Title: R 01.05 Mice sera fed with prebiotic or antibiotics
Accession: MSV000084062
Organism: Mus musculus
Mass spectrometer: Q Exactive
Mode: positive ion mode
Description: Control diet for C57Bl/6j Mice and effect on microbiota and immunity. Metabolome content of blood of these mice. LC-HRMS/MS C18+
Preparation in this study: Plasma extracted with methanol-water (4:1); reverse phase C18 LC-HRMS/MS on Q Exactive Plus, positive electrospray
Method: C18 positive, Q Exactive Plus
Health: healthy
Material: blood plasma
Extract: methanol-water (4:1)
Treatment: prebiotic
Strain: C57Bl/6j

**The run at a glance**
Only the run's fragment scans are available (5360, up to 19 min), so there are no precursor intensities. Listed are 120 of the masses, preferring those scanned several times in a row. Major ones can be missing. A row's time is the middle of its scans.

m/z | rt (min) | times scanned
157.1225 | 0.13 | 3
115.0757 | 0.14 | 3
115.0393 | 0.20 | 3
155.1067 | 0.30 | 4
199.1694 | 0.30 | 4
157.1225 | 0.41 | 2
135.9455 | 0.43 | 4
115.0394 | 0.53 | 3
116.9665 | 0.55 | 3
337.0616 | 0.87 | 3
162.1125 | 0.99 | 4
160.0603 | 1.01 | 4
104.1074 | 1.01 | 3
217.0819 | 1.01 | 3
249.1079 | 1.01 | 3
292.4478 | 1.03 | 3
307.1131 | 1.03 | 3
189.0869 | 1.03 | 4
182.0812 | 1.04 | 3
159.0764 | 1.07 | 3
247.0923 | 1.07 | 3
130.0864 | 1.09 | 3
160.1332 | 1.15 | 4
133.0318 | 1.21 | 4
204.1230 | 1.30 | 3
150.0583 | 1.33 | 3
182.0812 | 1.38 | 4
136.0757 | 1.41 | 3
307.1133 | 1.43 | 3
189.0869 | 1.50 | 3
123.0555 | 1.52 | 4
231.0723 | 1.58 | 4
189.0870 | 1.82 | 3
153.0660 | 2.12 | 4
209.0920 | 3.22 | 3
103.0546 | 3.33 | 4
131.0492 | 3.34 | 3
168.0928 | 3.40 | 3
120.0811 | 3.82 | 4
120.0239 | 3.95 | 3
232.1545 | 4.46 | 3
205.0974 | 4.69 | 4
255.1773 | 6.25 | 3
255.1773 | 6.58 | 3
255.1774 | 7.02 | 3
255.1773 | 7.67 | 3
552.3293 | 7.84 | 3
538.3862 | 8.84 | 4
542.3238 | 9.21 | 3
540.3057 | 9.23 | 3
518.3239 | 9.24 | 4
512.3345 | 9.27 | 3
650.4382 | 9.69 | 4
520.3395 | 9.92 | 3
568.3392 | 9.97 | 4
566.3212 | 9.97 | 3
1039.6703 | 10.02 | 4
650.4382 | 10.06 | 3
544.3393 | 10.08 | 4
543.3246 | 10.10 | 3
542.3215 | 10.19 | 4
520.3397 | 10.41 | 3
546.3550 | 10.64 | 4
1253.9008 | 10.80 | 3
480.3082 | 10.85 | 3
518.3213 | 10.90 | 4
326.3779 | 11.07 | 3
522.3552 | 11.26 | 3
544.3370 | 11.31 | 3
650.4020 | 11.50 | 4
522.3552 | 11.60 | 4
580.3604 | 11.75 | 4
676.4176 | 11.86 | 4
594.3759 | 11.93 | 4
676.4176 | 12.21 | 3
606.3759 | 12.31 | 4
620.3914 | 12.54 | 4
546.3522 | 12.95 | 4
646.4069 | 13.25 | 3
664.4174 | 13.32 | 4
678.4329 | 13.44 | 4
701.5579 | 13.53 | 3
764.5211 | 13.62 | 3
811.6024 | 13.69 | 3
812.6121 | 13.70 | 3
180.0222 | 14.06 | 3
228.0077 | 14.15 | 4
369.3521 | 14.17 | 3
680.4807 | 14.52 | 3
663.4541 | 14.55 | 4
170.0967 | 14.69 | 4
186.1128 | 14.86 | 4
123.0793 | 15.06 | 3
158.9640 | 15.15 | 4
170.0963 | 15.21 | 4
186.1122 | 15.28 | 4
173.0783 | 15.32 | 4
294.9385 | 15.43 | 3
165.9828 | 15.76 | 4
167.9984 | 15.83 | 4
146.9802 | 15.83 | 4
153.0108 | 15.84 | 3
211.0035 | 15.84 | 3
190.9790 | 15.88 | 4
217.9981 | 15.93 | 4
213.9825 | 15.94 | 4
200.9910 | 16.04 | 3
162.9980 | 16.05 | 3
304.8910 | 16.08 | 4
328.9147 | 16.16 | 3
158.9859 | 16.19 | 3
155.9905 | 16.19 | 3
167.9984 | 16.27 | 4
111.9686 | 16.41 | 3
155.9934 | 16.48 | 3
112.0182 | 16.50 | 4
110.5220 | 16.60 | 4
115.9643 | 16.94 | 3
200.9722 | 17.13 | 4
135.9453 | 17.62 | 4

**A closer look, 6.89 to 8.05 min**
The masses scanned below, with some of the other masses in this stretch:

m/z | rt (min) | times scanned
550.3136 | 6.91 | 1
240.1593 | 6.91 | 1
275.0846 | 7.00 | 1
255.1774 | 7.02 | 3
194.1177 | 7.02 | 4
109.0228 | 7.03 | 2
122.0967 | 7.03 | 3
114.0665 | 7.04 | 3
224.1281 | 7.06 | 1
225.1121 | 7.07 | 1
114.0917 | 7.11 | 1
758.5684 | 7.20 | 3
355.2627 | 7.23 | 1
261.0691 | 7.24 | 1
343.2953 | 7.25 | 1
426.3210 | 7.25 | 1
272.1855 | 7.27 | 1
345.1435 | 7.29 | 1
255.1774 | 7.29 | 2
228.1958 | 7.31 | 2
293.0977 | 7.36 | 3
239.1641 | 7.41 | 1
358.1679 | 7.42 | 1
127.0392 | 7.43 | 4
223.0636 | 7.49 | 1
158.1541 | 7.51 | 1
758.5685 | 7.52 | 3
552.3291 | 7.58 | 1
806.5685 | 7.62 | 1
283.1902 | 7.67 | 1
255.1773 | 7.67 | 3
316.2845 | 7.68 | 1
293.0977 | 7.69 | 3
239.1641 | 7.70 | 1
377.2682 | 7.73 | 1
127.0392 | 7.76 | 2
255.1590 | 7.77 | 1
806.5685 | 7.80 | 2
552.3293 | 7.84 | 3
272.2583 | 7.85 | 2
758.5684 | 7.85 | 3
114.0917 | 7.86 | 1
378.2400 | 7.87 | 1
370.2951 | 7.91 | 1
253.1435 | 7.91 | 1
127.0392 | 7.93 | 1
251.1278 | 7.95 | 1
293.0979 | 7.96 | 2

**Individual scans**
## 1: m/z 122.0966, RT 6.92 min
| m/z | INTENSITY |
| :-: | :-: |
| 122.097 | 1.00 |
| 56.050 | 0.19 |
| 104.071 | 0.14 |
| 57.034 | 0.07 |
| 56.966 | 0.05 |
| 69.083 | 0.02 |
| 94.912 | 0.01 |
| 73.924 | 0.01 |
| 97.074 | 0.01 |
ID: Tentatively Phenethylamine, NCCc1ccccc1 (C8H11N, [M+H]+).

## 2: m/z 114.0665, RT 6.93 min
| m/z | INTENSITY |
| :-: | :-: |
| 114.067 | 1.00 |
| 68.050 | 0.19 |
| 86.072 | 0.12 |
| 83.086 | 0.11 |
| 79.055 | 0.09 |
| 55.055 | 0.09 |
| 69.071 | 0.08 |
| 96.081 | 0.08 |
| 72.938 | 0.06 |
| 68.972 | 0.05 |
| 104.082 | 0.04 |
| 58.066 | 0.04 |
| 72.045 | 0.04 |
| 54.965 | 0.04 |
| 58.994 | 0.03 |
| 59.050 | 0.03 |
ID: Precursor loses CO to 86.072. Fragment formulas: 86.072 C3H8N3+, 72.045 C3H6NO+, 58.066 C3H8N+. Ion formula C4H8N3O+; adduct and structure open.

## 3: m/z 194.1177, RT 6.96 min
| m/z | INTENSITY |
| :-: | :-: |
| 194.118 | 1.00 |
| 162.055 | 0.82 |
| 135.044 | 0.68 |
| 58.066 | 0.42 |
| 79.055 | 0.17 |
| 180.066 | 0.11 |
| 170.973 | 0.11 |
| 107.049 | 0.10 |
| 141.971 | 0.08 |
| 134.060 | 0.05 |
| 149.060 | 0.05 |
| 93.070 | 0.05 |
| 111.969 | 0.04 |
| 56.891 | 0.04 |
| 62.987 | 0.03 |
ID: Precursor loses C3H9N to 135.044. Ion formula probably C11H16NO2+. Estimated probability 0.69.
Structure candidates for C11H16NO2 [M]+, most likely first: (3-carboxyphenyl)methyl-trimethylazanium, C[N+](C)(C)Cc1cccc(C(=O)O)c1 27%; (4-carboxyphenyl)methyl-trimethylazanium, C[N+](C)(C)Cc1ccc(C(=O)O)cc1 5%; not listed 68%

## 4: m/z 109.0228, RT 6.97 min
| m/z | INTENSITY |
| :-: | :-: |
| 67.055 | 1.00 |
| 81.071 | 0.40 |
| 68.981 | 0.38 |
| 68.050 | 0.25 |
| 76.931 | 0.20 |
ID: Unassigned.

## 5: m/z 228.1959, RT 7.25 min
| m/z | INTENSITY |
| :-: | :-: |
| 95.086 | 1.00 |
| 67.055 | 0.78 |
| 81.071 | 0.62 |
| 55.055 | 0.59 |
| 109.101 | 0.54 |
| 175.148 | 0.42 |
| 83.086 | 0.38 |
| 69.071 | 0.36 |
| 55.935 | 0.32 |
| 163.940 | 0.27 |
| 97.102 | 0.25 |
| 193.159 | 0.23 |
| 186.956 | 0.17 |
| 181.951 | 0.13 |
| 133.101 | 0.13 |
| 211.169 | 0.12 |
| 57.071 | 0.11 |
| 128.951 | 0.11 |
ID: Assigned ions: 95.086 C7H11+, 81.071 C6H9+, 67.055 C5H7+, 55.055 C4H7+. Ion formula C13H26NO2+; adduct and structure open. Estimated probability 1.00.

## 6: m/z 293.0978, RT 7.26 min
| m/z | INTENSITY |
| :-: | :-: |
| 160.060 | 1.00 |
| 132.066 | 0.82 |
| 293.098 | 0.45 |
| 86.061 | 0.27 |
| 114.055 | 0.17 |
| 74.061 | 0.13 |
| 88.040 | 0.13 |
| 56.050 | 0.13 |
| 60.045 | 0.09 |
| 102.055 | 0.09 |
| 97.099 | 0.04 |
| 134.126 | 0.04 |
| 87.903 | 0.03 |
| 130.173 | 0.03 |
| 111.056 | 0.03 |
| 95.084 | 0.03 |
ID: Fragments: 160.060 C6H10NO4+, 132.066 C5H10NO3+, 86.061 C4H8NO+. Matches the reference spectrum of EDTA. Formula C10H16N2O8, ion [M+H]+, structure O=C(O)CN(CCN(CC(=O)O)CC(=O)O)CC(=O)O. Class: Organic acids and derivatives > Carboxylic acids and derivatives.

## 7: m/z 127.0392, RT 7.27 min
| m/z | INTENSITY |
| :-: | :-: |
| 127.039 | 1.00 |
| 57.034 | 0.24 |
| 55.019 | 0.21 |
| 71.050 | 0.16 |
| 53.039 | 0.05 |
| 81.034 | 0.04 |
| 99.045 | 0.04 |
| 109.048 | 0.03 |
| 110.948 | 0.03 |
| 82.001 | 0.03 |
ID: Fragments: 71.050 C4H7O+, 57.034 C3H5O+, 55.019 C3H3O+, 53.039 C4H5+. Ion formula C6H7O3+; adduct and structure open. Estimated probability 1.00. Likely class: Pyrans. May be an in-source fragment.

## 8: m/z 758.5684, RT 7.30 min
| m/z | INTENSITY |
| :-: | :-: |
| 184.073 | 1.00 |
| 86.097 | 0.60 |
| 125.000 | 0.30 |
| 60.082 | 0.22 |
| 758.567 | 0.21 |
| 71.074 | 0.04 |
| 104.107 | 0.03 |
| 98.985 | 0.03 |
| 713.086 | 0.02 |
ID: Fragments: 184.073 C5H15NO4P+, 125.000 C2H6O4P+, 86.097 C5H12N+, 60.082 C3H10N+. Lipid: PC 34:2 (C42H80NO8P, [M+H]+).

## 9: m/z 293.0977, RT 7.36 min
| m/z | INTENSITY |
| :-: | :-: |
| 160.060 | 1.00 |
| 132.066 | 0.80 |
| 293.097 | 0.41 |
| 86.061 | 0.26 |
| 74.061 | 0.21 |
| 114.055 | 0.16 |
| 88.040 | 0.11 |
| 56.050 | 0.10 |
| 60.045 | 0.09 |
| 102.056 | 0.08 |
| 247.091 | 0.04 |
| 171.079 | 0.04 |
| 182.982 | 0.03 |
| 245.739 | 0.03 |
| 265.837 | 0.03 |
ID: Neutral formula C10H16N2O8 ([M+H]+); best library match EDTA, SMILES O=C(O)CN(CCN(CC(=O)O)CC(=O)O)CC(=O)O. (Carboxylic acids and derivatives)

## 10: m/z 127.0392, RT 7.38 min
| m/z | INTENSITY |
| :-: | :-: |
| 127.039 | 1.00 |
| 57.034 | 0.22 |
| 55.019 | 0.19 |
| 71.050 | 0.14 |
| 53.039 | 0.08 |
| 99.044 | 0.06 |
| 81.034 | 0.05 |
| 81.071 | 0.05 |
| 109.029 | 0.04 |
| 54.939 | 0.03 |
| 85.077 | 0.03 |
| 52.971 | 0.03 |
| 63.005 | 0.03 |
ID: Ion formula C6H7O3+; adduct and structure open. Estimated probability 1.00.

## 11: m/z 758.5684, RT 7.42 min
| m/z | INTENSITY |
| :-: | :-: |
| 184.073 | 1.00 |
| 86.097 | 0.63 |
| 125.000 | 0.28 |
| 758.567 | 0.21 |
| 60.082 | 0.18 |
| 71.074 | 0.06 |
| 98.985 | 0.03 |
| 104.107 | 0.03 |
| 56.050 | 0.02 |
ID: Assigned product ions: 184.073 C5H15NO4P+, 125.000 C2H6O4P+, 86.097 C5H12N+, 60.082 C3H10N+. PC 34:2, C42H80NO8P, [M+H]+; phosphatidylcholine by its class-specific fragments.

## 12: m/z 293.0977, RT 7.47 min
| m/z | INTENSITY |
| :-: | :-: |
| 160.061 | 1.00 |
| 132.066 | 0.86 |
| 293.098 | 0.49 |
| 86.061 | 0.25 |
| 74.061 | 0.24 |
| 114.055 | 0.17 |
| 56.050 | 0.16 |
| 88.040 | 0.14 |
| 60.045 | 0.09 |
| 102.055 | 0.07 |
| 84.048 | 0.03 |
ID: Assigned ions: 160.061 C6H10NO4+, 132.066 C5H10NO3+, 86.061 C4H8NO+. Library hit: EDTA; C10H16N2O8; [M+H]+; C(=O)(O)CN(CCN(CC(=O)O)CC(=O)O)CC(=O)O. (Carboxylic acids and derivatives)

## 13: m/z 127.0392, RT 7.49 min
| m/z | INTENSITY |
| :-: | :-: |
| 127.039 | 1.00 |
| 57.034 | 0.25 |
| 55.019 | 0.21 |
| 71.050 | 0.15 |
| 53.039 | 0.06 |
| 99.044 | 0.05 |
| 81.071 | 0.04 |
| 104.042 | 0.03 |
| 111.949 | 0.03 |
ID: Assigned ions: 71.050 C4H7O+, 57.034 C3H5O+, 55.019 C3H3O+. Ion formula C6H7O3+; adduct and structure open. Estimated probability 1.00.

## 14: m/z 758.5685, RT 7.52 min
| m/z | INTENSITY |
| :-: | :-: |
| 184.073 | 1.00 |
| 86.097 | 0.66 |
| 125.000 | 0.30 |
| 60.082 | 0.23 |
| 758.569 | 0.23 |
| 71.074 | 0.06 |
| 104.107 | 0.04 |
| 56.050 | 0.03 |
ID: PC 34:2, C42H80NO8P, [M+H]+; phosphatidylcholine by its class-specific fragments.

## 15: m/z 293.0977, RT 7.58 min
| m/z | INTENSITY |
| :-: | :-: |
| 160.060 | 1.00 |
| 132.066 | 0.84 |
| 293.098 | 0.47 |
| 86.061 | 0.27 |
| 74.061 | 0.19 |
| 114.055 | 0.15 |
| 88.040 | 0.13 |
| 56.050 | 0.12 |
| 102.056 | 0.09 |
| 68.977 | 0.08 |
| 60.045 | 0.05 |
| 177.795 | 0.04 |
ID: Assigned ions: 160.060 C6H10NO4+, 132.066 C5H10NO3+, 86.061 C4H8NO+, 74.061 C3H8NO+. C10H16N2O8, seen as [M+H]+. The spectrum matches EDTA, O=C(O)CN(CCN(CC(=O)O)CC(=O)O)CC(=O)O (MSI level 2). Compound class: Organic acids and derivatives / Carboxylic acids and derivatives.

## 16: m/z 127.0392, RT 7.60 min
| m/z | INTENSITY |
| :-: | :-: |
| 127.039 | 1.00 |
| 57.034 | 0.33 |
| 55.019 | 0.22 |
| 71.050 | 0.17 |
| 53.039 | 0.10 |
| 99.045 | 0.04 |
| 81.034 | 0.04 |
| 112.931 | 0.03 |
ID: Fragment formulas: 71.050 C4H7O+, 57.034 C3H5O+, 55.019 C3H3O+, 53.039 C4H5+. Ion formula C6H7O3+; adduct and structure open. Estimated probability 1.00. Likely class: Pyrans.

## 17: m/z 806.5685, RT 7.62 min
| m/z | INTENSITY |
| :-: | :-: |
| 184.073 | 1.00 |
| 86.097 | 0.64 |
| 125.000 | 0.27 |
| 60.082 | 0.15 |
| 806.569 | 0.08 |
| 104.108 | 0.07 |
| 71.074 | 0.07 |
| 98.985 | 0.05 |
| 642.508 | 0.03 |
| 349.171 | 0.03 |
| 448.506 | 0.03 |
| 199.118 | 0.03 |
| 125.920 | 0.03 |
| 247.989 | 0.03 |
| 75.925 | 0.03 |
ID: Assigned ions: 184.073 C5H15NO4P+, 125.000 C2H6O4P+, 86.097 C5H12N+, 60.082 C3H10N+. Lipid: PC 38:6 (C46H80NO8P, [M+H]+).

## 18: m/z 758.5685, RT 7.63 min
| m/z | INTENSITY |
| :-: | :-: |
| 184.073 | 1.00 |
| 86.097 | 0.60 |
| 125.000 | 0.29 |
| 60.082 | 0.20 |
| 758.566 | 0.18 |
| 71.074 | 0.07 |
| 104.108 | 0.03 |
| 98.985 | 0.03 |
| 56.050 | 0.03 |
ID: Assigned product ions: 184.073 C5H15NO4P+, 125.000 C2H6O4P+, 86.097 C5H12N+, 60.082 C3H10N+. phosphatidylcholine; PC 34:2; C42H80NO8P; [M+H]+. Sum composition; the individual chains are not resolved.

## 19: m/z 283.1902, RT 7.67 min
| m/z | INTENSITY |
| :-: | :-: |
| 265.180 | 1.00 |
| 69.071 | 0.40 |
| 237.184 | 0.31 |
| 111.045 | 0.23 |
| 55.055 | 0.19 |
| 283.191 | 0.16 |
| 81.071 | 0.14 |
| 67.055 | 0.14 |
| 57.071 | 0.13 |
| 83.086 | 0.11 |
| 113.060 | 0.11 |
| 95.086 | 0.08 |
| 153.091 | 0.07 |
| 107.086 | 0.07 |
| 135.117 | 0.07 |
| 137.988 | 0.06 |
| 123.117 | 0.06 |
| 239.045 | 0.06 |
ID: Ion formula C16H27O4+; adduct and structure open. Estimated probability 0.99.

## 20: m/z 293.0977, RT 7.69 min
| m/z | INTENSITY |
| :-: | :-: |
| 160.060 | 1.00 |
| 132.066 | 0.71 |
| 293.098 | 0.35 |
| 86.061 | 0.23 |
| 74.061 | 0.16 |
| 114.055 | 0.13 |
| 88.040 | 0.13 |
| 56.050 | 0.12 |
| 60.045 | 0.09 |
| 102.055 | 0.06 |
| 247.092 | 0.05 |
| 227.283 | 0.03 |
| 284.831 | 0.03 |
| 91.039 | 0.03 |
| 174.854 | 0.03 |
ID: Neutral formula C10H16N2O8 ([M+H]+); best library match EDTA, SMILES O=C(O)CN(CCN(CC(=O)O)CC(=O)O)CC(=O)O.

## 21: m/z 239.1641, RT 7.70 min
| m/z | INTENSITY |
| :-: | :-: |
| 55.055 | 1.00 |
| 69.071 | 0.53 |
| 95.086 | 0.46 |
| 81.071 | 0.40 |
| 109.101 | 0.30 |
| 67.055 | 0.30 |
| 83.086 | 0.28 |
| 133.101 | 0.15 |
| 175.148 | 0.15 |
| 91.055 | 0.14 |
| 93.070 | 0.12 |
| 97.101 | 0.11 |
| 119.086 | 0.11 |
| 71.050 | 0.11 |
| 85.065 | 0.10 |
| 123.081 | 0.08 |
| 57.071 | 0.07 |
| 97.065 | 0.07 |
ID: Fragment formulas: 69.071 C5H9+, 55.055 C4H7+. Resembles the [M+H-H2O]+ spectrum of FA 13:1;O2 (m/z 227.1642); the precursor differs by +C. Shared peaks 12, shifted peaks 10. Ion formula C14H23O3+. The formula is firmer than the structure.

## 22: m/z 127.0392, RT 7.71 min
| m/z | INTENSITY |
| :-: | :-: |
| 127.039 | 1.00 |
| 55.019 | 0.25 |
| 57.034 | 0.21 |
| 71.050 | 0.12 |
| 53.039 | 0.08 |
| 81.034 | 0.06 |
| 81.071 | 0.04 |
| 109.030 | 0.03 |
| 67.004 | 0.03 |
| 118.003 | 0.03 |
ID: Assigned product ions: 71.050 C4H7O+, 57.034 C3H5O+, 55.019 C3H3O+, 53.039 C4H5+. Ion formula C6H7O3+; adduct and structure open. Estimated probability 1.00. Likely class: Pyrans.

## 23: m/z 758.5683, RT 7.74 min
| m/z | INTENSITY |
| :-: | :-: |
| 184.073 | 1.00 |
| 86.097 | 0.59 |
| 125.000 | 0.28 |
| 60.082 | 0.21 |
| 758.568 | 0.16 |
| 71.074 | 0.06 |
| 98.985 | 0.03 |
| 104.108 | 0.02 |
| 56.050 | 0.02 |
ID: Fragments are those of a phosphatidylcholine. Mass fits PC 34:2, C42H80NO8P, as [M+H]+. Sum composition; the individual chains are not resolved.

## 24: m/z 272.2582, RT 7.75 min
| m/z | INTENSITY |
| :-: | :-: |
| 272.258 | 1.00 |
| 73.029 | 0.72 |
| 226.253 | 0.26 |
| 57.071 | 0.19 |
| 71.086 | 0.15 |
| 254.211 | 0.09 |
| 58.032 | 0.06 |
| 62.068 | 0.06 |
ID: Assigned ions: 226.253 C15H32N+, 73.029 C3H5O2+, 71.086 C5H11+, 57.071 C4H9+. Ion formula C16H34NO2+; adduct and structure open. Estimated probability 0.99.

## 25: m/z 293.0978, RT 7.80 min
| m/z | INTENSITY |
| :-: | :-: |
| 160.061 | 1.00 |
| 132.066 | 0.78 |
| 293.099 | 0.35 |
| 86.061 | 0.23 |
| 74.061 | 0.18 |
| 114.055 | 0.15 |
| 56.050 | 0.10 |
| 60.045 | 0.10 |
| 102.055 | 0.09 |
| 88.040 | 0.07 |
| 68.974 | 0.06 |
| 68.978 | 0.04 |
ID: Peaks explained: 160.061 C6H10NO4+, 132.066 C5H10NO3+, 86.061 C4H8NO+, 74.061 C3H8NO+. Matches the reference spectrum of EDTA. Formula C10H16N2O8, ion [M+H]+, structure O=C(O)CN(CCN(CC(=O)O)CC(=O)O)CC(=O)O. Compound class: Organic acids and derivatives > Carboxylic acids and derivatives.

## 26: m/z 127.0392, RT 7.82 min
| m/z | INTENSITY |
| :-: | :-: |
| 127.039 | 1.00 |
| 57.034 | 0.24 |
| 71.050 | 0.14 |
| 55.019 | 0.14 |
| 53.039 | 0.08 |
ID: Assigned product ions: 71.050 C4H7O+, 57.034 C3H5O+, 55.019 C3H3O+. Ion formula C6H7O3+; adduct and structure open. Estimated probability 1.00. Likely class: Pyrans.

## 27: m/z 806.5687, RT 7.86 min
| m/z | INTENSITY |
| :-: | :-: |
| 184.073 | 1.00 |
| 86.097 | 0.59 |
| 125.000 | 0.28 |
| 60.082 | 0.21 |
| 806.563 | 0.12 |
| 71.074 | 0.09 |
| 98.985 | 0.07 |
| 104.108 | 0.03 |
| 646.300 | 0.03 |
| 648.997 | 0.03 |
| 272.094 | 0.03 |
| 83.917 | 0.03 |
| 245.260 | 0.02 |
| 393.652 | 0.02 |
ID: Assigned product ions: 184.073 C5H15NO4P+, 125.000 C2H6O4P+, 86.097 C5H12N+. PC 38:6, C46H80NO8P, [M+H]+; phosphatidylcholine by its class-specific fragments.

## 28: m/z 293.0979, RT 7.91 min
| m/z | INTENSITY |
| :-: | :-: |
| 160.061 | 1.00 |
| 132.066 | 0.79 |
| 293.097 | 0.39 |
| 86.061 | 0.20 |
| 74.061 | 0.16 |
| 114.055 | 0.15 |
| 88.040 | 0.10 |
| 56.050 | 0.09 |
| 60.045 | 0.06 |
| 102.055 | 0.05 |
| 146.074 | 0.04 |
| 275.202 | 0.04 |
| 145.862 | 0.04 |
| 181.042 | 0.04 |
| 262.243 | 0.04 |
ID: Assigned product ions: 160.061 C6H10NO4+, 132.066 C5H10NO3+, 86.061 C4H8NO+, 74.061 C3H8NO+. Neutral formula C10H16N2O8 ([M+H]+); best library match EDTA, SMILES O=C(O)CN(CCN(CC(=O)O)CC(=O)O)CC(=O)O.

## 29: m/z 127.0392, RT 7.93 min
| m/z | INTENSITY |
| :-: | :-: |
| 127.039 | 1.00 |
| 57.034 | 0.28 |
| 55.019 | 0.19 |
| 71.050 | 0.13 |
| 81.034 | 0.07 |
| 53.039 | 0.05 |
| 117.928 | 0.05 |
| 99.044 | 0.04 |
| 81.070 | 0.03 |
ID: Fragments: 99.044 C5H7O2+, 81.034 C5H5O+, 71.050 C4H7O+, 57.034 C3H5O+, 55.019 C3H3O+, 53.039 C4H5+. Ion formula C6H7O3+; adduct and structure open. Estimated probability 1.00. Likely class: Pyrans.

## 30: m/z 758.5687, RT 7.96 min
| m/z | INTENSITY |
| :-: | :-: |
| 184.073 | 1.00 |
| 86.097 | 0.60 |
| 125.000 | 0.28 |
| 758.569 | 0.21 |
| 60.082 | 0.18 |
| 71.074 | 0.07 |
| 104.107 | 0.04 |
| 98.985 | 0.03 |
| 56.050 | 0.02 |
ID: Assigned product ions: 184.073 C5H15NO4P+, 125.000 C2H6O4P+, 86.097 C5H12N+. phosphatidylcholine; PC 34:2; C42H80NO8P; [M+H]+. Only the total of carbons and double bonds is known.

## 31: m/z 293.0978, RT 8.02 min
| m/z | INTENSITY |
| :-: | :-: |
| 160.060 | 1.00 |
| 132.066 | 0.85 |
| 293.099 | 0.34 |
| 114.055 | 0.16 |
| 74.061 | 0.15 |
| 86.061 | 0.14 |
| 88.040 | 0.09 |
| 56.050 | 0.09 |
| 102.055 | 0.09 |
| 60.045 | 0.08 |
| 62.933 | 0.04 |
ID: Fragment formulas: 160.060 C6H10NO4+, 132.066 C5H10NO3+, 114.055 C5H8NO2+, 88.040 C3H6NO2+, 86.061 C4H8NO+, 74.061 C3H8NO+. [M+H]+ of EDTA (C10H16N2O8); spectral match. O=C(O)CN(CCN(CC(=O)O)CC(=O)O)CC(=O)O

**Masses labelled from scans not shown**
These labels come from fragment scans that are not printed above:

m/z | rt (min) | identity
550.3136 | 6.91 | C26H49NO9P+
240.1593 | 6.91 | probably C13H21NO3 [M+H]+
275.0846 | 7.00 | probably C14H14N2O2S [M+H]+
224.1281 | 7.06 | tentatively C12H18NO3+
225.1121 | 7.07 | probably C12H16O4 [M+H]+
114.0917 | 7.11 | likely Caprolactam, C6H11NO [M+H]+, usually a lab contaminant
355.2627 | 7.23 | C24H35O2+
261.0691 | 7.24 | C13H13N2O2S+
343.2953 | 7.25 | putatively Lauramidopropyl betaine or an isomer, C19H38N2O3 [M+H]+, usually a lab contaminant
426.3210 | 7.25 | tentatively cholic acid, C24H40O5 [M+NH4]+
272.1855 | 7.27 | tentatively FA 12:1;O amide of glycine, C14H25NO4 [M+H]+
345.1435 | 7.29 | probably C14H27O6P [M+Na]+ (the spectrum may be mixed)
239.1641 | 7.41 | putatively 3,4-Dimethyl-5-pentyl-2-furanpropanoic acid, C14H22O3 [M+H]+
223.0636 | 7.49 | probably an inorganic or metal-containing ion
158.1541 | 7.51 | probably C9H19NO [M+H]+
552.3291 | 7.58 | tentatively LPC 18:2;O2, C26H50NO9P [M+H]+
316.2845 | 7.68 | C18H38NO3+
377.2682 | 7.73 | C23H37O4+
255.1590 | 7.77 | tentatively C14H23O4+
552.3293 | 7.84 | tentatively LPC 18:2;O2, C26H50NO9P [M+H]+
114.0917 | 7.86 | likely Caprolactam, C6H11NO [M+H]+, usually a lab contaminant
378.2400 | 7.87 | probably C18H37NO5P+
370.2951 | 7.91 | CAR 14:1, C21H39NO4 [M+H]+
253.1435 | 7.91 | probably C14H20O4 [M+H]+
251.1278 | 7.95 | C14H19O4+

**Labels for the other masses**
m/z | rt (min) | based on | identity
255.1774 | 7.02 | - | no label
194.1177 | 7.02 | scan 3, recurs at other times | tentatively C11H16NO2+ (perhaps background, or a peak's tail)
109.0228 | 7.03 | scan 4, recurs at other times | no label (perhaps background, or a peak's tail)
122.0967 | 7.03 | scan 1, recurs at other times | tentatively Phenethylamine, C8H11N [M+H]+ (perhaps background, or a peak's tail)
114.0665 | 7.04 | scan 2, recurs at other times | probably C4H8N3O+ (perhaps background, or a peak's tail)
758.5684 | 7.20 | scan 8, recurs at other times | PC 34:2, C42H80NO8P [M+H]+ (perhaps background, or a peak's tail)
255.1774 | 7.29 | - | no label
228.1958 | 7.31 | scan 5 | C13H26NO2+
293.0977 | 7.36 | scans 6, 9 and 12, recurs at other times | putatively EDTA, C10H16N2O8 [M+H]+, usually a lab contaminant (perhaps background, or a peak's tail)
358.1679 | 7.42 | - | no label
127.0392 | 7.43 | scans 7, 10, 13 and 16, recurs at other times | C6H7O3+ (perhaps background, or a peak's tail)
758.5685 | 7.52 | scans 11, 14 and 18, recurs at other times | PC 34:2, C42H80NO8P [M+H]+ (perhaps background, or a peak's tail)
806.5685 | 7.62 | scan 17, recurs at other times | PC 38:6, C46H80NO8P [M+H]+ (perhaps background, or a peak's tail)
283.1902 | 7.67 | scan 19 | C16H27O4+
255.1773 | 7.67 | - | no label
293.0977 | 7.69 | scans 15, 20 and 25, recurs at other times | putatively EDTA, C10H16N2O8 [M+H]+, usually a lab contaminant (perhaps background, or a peak's tail)
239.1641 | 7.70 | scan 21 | C14H23O3+
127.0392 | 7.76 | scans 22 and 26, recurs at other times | C6H7O3+ (perhaps background, or a peak's tail)
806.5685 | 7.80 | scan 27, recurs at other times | PC 38:6, C46H80NO8P [M+H]+ (perhaps background, or a peak's tail)
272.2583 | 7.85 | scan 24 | C16H34NO2+
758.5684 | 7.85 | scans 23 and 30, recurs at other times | PC 34:2, C42H80NO8P [M+H]+ (perhaps background, or a peak's tail)
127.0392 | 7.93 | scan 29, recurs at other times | C6H7O3+ (perhaps background, or a peak's tail)
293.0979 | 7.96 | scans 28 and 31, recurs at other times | putatively EDTA, C10H16N2O8 [M+H]+, usually a lab contaminant (perhaps background, or a peak's tail)